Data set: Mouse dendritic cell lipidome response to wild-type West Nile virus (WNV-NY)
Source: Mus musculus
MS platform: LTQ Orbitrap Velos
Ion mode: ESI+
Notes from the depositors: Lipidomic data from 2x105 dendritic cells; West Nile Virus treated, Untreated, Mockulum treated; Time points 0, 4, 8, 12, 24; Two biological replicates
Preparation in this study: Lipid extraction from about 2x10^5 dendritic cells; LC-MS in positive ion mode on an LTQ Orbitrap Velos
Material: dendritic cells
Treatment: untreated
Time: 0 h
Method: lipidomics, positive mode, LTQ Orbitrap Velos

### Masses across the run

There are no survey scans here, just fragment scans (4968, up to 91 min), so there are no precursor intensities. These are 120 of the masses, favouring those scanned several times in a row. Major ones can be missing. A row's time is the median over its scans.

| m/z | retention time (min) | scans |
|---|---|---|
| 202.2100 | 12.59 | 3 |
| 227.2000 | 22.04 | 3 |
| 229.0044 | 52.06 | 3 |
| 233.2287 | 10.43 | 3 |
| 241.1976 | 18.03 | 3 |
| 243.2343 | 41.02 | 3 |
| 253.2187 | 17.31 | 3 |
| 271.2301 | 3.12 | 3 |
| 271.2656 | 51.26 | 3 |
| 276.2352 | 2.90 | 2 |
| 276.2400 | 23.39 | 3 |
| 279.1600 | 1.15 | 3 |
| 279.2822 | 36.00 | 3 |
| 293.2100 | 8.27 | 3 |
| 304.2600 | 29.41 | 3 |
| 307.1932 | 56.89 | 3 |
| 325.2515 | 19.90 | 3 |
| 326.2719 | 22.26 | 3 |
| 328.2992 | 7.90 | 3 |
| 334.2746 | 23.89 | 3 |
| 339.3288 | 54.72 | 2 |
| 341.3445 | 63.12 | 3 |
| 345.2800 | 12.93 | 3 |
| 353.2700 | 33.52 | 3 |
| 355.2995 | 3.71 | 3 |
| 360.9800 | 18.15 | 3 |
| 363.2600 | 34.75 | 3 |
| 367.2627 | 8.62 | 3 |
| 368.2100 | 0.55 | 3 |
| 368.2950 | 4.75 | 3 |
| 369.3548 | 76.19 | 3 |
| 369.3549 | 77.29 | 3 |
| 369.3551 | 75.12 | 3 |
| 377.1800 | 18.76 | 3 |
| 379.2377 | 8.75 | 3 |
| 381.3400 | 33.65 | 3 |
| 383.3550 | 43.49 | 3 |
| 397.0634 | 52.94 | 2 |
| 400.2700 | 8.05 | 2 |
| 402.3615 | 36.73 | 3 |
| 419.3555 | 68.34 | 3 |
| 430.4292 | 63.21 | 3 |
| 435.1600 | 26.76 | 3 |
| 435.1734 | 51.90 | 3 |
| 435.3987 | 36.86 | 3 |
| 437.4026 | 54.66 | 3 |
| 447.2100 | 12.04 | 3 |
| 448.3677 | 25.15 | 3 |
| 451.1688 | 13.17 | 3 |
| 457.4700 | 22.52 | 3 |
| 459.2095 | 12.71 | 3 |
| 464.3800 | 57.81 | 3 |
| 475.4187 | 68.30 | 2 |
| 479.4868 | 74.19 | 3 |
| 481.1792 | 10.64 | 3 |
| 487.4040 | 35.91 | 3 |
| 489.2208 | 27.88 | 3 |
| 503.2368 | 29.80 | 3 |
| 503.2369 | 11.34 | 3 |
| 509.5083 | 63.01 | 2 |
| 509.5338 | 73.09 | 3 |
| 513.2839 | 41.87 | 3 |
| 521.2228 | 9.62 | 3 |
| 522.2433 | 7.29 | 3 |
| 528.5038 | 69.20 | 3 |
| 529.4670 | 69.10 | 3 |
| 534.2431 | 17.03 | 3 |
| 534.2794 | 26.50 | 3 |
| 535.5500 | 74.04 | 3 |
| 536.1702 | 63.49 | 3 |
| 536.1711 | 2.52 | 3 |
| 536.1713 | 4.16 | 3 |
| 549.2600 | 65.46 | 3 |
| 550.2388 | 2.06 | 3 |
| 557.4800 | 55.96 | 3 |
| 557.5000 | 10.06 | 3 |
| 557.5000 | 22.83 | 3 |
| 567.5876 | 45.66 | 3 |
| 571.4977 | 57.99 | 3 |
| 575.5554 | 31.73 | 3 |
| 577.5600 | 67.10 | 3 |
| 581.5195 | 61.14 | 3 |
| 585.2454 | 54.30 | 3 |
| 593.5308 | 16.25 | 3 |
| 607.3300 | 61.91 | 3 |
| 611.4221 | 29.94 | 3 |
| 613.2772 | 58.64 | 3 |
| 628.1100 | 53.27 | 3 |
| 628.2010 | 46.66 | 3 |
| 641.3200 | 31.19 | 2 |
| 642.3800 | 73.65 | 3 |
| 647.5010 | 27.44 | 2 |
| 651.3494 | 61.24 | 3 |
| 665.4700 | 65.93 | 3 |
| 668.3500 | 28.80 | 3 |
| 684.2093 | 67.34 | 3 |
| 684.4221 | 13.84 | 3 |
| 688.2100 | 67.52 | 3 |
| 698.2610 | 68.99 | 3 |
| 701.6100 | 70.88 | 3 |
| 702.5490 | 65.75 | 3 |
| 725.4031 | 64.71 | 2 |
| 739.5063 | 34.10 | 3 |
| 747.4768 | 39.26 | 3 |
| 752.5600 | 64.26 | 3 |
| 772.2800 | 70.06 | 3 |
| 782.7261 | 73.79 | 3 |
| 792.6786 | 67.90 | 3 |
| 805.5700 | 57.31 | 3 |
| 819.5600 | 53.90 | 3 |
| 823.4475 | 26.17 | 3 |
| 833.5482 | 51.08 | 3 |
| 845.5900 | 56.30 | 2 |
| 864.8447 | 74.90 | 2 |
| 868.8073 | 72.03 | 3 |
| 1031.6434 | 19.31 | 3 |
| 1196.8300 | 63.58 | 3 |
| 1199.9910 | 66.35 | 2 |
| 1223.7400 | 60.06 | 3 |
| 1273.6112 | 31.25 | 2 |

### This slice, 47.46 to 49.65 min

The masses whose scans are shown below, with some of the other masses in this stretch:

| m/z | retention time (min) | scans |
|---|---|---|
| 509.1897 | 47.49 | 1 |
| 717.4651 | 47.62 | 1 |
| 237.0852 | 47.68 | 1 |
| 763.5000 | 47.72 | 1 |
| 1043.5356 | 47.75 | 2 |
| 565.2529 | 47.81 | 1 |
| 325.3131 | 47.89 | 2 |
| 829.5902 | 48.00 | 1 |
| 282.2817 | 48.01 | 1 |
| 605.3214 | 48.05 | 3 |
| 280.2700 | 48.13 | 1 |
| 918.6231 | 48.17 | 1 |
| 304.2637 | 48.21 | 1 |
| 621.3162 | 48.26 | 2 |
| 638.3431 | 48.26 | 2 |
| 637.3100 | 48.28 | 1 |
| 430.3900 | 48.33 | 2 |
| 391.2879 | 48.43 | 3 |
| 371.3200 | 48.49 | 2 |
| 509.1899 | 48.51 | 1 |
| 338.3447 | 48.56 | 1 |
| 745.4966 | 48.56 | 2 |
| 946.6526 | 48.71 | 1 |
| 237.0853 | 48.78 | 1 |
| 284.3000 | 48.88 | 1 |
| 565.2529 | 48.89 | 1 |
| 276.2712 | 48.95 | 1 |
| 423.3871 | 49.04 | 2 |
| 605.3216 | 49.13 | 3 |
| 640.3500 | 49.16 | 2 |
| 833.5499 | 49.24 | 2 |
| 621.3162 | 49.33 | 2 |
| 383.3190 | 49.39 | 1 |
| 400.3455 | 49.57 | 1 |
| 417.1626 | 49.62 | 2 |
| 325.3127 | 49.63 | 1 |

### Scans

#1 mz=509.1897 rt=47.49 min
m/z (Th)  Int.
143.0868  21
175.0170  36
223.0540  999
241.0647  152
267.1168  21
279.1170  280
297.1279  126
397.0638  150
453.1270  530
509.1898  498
Likely metal adduct ion.

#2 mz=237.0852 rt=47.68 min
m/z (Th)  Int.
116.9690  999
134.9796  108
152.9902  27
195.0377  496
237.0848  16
Likely calcium adduct ion: CaC8H21O3S+.

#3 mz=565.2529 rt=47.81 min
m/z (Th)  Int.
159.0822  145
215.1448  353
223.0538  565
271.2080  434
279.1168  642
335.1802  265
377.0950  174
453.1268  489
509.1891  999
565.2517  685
Ion formula probably C29H43O7P2+.
Peak formulas, by exact mass: 565.2517 = C29H43O7P2+ (precursor) | 509.1891 = C25H35O7P2+ (loss of C4H8) | 453.1268 = C21H27O7P2+ (loss of C8H16) | 377.0950 = C15H23O7P2+ (loss of C14H20) | 335.1802 = C19H28O3P+ | 279.1168 = C15H20O3P+ | 271.2080 = C19H27O+ | 223.0538 = C11H12O3P+ | 215.1448 = C15H19O+ | 159.0822 = C11H11O+

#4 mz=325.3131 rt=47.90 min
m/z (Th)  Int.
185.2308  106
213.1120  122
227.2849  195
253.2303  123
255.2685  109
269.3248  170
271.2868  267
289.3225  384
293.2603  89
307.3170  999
Ion formula C21H41O2+; adduct and structure open. This scan alone may not settle the call. Much of the strong signal is not assigned to this ion.

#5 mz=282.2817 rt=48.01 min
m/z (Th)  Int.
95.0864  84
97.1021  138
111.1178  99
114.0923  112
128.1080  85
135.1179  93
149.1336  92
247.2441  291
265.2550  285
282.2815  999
A weak lead: FA 18:1 amide, C18H35NO, [M+H]+.
Peak formulas, by exact mass: 282.2815 = C18H36NO+ (precursor) | 265.2550 = C18H33O+ (loss of NH3) | 247.2441 = C18H31+ (loss of H2O + NH3) | 149.1336 = C11H17+ | 135.1179 = C10H15+ | 128.1080 = C7H14NO+ (loss of C11H22) | 114.0923 = C6H12NO+ (loss of C12H24) | 111.1178 = C8H15+ (loss of C10H21NO) | 97.1021 = C7H13+ (loss of C11H23NO) | 95.0864 = C7H11+ (loss of C11H25NO)

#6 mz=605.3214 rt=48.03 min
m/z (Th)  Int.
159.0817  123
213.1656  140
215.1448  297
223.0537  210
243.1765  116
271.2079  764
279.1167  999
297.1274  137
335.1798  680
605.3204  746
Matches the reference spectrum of Bis (2,4-di-tert-butylphenyl) pentaerythritol diphosphite. Formula C33H50O6P2, ion [M+H]+, structure C1OP(Oc2ccc(C(C)(C)C)cc2C(C)(C)C)OCC12COP(Oc1ccc(C(C)(C)C)cc1C(C)(C)C)OC2.
Peak formulas, by exact mass: 605.3204 = C33H51O6P2+ (precursor) | 335.1798 = C19H28O3P+ | 279.1167 = C15H20O3P+ | 271.2079 = C19H27O+ | 243.1765 = C17H23O+ | 223.0537 = C11H12O3P+ | 215.1448 = C15H19O+ | 213.1656 = C16H21+ | 159.0817 = C11H11O+

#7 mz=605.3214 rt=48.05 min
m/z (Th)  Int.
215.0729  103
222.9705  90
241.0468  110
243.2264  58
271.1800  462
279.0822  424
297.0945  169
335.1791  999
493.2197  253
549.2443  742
Likely Bis (2,4-di-tert-butylphenyl) pentaerythritol diphosphite, CC(C)(C)c1ccc(OP2OCC3(CO2)COP(Oc2ccc(C(C)(C)C)cc2C(C)(C)C)OC3)c(C(C)(C)C)c1 (C33H50O6P2, [M+H]+). This scan alone may not settle the call.
Candidates for C33H50O6P2 [M+H]+, with the chance of each: 0.73 Bis (2,4-di-tert-butylphenyl) pentaerythritol diphosphite, CC(C)(C)c1ccc(OP2OCC3(CO2)COP(Oc2ccc(C(C)(C)C)cc2C(C)(C)C)OC3)c(C(C)(C)C)c1 | 0.27 none of these
Peak formulas, by exact mass: 335.1791 = C19H28O3P+ | 297.0945 = C21H13O2+ | 279.0822 = C21H11O+ | 215.0729 = C13H11O3+

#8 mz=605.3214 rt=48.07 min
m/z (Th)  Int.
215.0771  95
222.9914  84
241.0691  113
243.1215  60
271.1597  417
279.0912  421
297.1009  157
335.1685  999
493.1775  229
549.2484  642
Ion formula C33H51O6P2+; adduct and structure open. This scan alone may not settle the call.

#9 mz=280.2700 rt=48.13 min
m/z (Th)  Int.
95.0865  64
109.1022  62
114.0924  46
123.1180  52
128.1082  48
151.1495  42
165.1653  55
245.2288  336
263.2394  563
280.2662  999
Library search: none. No confident formula.

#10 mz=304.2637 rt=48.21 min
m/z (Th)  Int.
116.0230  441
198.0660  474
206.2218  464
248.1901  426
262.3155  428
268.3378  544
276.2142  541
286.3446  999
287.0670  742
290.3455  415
Ion formula C18H35NNaO+; adduct and structure open. Another ion of the same compound would help confirm this.

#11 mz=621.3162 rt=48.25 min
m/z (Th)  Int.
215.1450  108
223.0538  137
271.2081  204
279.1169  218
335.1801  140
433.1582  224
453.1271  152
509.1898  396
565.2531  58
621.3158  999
Ion C33H51O7P2+, likely [M+H]+ of C33H50O7P2; structure open.
Peak formulas, by exact mass: 621.3158 = C33H51O7P2+ (precursor) | 565.2531 = C29H43O7P2+ (loss of C4H8) | 509.1898 = C25H35O7P2+ (loss of C8H16) | 453.1271 = C21H27O7P2+ (loss of C12H24) | 433.1582 = C19H31O7P2+ (loss of C14H20) | 335.1801 = C19H28O3P+ | 279.1169 = C15H20O3P+ | 271.2081 = C19H27O+ | 223.0538 = C11H12O3P+ | 215.1450 = C15H19O+

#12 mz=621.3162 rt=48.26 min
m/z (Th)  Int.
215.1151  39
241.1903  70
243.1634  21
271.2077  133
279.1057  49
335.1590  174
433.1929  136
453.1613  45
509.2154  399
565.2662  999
Ion formula C33H51O7P2+; adduct and structure open. This scan alone may not settle the call.

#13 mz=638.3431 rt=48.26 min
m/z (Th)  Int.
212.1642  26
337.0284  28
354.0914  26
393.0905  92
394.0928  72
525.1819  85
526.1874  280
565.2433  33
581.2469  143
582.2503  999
Ion formula probably C33H54NO7P2+. Another ion of the same compound would help confirm this. Much of the strong signal is not assigned to this ion.

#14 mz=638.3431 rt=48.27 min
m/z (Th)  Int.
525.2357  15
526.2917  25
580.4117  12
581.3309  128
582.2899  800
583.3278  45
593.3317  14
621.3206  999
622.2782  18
Ion formula probably C33H54NO7P2+. Another ion of the same compound would help confirm this.

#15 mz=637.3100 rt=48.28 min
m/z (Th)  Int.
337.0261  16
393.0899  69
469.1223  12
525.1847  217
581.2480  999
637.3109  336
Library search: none. Formula candidates: C33H49O10S+, score 0.55; C29H49O15+, score 0.12. If right, neutral C33H48O10S, [M+H]+. Under C33H49O10S+: assigned ions: 581.2480 C29H41O10S+, 525.1847 C25H33O10S+, 393.0899 C15H21O10S+. Losses from the precursor: C4H8 to 581.2480.

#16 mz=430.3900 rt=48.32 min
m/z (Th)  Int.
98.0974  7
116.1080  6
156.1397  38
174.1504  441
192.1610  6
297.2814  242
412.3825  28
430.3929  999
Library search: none. No confident formula. Fragments with one fitting formula: 174.1504 C9H20NO2+, 156.1397 C9H18NO+.

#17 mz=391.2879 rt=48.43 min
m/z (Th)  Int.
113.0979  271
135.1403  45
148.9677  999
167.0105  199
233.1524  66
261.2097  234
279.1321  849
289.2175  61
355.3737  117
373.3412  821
Ion formula probably C24H39O4+. Much of the strong signal is not assigned to this ion.

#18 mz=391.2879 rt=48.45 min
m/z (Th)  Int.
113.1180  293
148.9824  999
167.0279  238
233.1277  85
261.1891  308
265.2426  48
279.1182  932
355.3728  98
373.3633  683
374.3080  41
Ion formula probably C24H39O4+. Much of the strong signal is not assigned to this ion.

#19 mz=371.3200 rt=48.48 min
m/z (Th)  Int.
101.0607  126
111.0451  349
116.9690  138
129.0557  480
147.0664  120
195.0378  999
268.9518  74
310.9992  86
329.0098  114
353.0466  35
Ion formula C22H43O4+; adduct and structure open. Much of the strong signal is not assigned to this ion.

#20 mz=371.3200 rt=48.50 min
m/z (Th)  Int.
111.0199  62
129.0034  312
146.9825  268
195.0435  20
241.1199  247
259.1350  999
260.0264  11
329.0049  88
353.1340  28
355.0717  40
Ion formula C22H43O4+; adduct and structure open. This scan alone may not settle the call. Much of the strong signal is not assigned to this ion.

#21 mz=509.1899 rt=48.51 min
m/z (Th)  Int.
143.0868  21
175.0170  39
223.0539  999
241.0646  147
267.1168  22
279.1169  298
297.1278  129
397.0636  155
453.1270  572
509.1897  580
Likely metal adduct ion.

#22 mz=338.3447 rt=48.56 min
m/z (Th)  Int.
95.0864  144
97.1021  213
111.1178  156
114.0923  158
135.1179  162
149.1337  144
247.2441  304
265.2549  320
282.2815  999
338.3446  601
Ion C22H44NO+, likely [M+H]+ of C22H43NO; structure open.
Candidates for C22H43NO [M+H]+, with the chance of each: 0.12 N-tert-butyloctadec-9-enamide, CCCCCCCCC=CCCCCCCCC(=O)NC(C)(C)C | 0.88 none of these
Peak formulas, by exact mass: 338.3446 = C22H44NO+ (precursor) | 282.2815 = C18H36NO+ (loss of C4H8) | 265.2549 = C18H33O+ (loss of C4H11N) | 149.1337 = C11H17+ | 135.1179 = C10H15+ | 114.0923 = C6H12NO+ | 111.1178 = C8H15+ | 97.1021 = C7H13+ | 95.0864 = C7H11+

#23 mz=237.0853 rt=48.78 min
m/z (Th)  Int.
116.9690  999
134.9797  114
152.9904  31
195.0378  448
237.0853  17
Likely calcium adduct ion: CaC8H21O3S+.

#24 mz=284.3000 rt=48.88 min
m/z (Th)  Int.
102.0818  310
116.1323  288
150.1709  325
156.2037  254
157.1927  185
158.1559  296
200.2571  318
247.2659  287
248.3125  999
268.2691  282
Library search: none. No confident formula.

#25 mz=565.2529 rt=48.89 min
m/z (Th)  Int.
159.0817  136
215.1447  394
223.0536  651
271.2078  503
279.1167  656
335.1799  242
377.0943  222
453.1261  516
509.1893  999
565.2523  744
Ion formula probably C29H43O7P2+.
Peak formulas, by exact mass: 565.2523 = C29H43O7P2+ (precursor) | 509.1893 = C25H35O7P2+ (loss of C4H8) | 453.1261 = C21H27O7P2+ (loss of C8H16) | 377.0943 = C15H23O7P2+ (loss of C14H20) | 335.1799 = C19H28O3P+ | 279.1167 = C15H20O3P+ | 271.2078 = C19H27O+ | 223.0536 = C11H12O3P+ | 215.1447 = C15H19O+ | 159.0817 = C11H11O+

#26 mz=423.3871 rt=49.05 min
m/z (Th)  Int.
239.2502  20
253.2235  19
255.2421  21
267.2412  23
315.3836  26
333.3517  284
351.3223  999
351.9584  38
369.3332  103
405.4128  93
Ion formula probably C27H51O3+. This scan alone may not settle the call.

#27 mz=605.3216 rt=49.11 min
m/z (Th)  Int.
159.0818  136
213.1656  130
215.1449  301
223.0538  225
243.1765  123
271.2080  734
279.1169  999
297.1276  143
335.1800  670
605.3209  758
[M+H]+ of C33H50O6P2: Bis (2,4-di-tert-butylphenyl) pentaerythritol diphosphite, CC(C)(C)c1ccc(OP2OCC3(CO2)COP(Oc2ccc(C(C)(C)C)cc2C(C)(C)C)OC3)c(C(C)(C)C)c1, or an isomer much like it.
Candidates for C33H50O6P2 [M+H]+, with the chance of each: 0.41 Bis (2,4-di-tert-butylphenyl) pentaerythritol diphosphite, CC(C)(C)c1ccc(OP2OCC3(CO2)COP(Oc2ccc(C(C)(C)C)cc2C(C)(C)C)OC3)c(C(C)(C)C)c1 | 0.59 none of these
Peak formulas, by exact mass: 605.3209 = C33H51O6P2+ (precursor) | 335.1800 = C19H28O3P+ | 279.1169 = C15H20O3P+ | 271.2080 = C19H27O+ | 243.1765 = C17H23O+ | 223.0538 = C11H12O3P+ | 215.1449 = C15H19O+ | 213.1656 = C16H21+ | 159.0818 = C11H11O+

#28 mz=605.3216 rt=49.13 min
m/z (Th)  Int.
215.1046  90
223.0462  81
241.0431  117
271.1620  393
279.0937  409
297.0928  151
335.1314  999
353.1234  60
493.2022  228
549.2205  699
Ion formula C33H51O6P2+; adduct and structure open. This scan alone may not settle the call.

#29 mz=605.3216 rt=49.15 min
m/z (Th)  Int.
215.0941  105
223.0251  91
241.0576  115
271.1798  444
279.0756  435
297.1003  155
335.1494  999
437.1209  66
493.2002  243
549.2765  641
Ion formula C33H51O6P2+; adduct and structure open. This scan alone may not settle the call.

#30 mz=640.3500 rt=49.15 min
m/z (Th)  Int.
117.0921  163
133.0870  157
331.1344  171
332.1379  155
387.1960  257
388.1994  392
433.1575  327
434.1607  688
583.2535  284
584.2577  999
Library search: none. No confident formula. Fragments with one fitting formula: 133.0870 C6H13O3+, 117.0921 C6H13O2+. Possible markers: 133.0870 (polyethylene glycol unit).

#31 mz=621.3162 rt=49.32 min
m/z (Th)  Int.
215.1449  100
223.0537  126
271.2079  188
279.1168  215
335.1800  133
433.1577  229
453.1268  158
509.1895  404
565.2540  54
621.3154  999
Ion C33H51O7P2+, likely [M+H]+ of C33H50O7P2; structure open.
Peak formulas, by exact mass: 621.3154 = C33H51O7P2+ (precursor) | 565.2540 = C29H43O7P2+ (loss of C4H8) | 509.1895 = C25H35O7P2+ (loss of C8H16) | 453.1268 = C21H27O7P2+ (loss of C12H24) | 433.1577 = C19H31O7P2+ (loss of C14H20) | 335.1800 = C19H28O3P+ | 279.1168 = C15H20O3P+ | 271.2079 = C19H27O+ | 223.0537 = C11H12O3P+ | 215.1449 = C15H19O+

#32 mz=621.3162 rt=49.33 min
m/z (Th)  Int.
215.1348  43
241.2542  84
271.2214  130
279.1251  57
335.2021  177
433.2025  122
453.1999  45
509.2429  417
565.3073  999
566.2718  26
Ion formula C33H51O7P2+; adduct and structure open. This scan alone may not settle the call.

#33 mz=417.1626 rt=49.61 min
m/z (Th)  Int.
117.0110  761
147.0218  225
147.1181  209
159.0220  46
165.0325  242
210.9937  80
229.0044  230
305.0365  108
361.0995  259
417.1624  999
Tentatively CC(C)(C)c1ccc(OP2OCC3(COP(O)OC3)CO2)c(C(C)(C)C)c1 or a related isomer (C19H30O6P2, [M+H]+).
Candidates for C19H30O6P2 [M+H]+, with the chance of each: 0.35 CC(C)(C)c1ccc(OP2OCC3(COP(O)OC3)CO2)c(C(C)(C)C)c1 | 0.03 CC(C)(C)c1cccc(C(C)(C)C)c1OP1OCC2(COP(O)OC2)CO1 (in silico) | 0.62 none of these
Peak formulas, by exact mass: 417.1624 = C19H31O6P2+ (precursor) | 361.0995 = C15H23O6P2+ (loss of C4H8) | 305.0365 = C11H15O6P2+ (loss of C8H16) | 229.0044 = C5H11O6P2+ (loss of C14H20) | 210.9937 = C5H9O5P2+ | 159.0220 = C6H8O3P+ | 147.1181 = C11H15+ | 147.0218 = C5H8O3P+

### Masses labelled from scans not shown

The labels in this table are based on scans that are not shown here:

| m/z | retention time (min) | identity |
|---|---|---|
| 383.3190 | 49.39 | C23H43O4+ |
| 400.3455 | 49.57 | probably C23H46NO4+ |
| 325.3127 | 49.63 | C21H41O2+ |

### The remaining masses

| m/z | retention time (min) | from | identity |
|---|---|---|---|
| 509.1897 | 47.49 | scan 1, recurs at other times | probably a metal adduct ion (perhaps background, or a peak's tail) |
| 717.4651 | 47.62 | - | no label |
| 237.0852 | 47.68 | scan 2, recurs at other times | probably a calcium adduct ion (perhaps background, or a peak's tail) |
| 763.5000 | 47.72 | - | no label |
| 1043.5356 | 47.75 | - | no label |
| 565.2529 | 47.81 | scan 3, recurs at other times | tentatively C29H43O7P2+ (perhaps background, or a peak's tail) |
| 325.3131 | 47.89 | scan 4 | probably C21H41O2+ (the spectrum may be mixed) |
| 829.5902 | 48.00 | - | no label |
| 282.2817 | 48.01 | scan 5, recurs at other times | tentatively FA 18:1 amide, C18H35NO [M+H]+, usually a lab contaminant (perhaps background, or a peak's tail) |
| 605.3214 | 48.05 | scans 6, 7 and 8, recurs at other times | putatively Bis (2,4-di-tert-butylphenyl) pentaerythritol diphosphite, C33H50O6P2 [M+H]+, usually a lab contaminant (perhaps background, or a peak's tail) |
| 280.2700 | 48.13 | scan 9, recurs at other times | no label (perhaps background, or a peak's tail) |
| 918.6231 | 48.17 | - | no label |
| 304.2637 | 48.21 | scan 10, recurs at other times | probably C18H35NNaO+ (perhaps background, or a peak's tail) |
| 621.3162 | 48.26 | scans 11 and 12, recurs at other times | probably C33H50O7P2 [M+H]+ (perhaps background, or a peak's tail) |
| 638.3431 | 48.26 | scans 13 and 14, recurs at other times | tentatively C33H54NO7P2+ (the spectrum may be mixed) (perhaps background, or a peak's tail) |
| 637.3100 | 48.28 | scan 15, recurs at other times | no label (perhaps background, or a peak's tail) |
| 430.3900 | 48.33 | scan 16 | no label |
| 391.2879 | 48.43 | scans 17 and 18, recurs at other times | tentatively C24H39O4+ (the spectrum may be mixed) (perhaps background, or a peak's tail) |
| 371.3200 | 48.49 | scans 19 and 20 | probably C22H43O4+ (the spectrum may be mixed) |
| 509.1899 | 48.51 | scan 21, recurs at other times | probably a metal adduct ion (perhaps background, or a peak's tail) |
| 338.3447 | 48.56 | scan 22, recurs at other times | probably C22H43NO [M+H]+ (perhaps background, or a peak's tail) |
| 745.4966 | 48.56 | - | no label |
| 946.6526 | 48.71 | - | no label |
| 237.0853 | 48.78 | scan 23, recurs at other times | probably a calcium adduct ion (perhaps background, or a peak's tail) |
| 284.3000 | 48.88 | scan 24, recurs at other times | no label (perhaps background, or a peak's tail) |
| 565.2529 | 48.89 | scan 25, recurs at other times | tentatively C29H43O7P2+ (perhaps background, or a peak's tail) |
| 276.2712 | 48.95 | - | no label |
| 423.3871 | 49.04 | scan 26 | tentatively C27H51O3+ |
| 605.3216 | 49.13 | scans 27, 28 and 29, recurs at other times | Bis (2,4-di-tert-butylphenyl) pentaerythritol diphosphite or an isomer, C33H50O6P2 [M+H]+, usually a lab contaminant (perhaps background, or a peak's tail) |
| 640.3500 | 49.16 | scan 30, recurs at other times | no label (perhaps background, or a peak's tail) |
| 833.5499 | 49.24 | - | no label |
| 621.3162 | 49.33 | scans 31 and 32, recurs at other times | probably C33H50O7P2 [M+H]+ (perhaps background, or a peak's tail) |
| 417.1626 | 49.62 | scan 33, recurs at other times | tentatively CC(C)(C)c1ccc(OP2OCC3(COP(O)OC3)CO2)c(C(C)(C)C)c1 or an isomer, C19H30O6P2 [M+H]+, usually a lab contaminant (perhaps background, or a peak's tail) |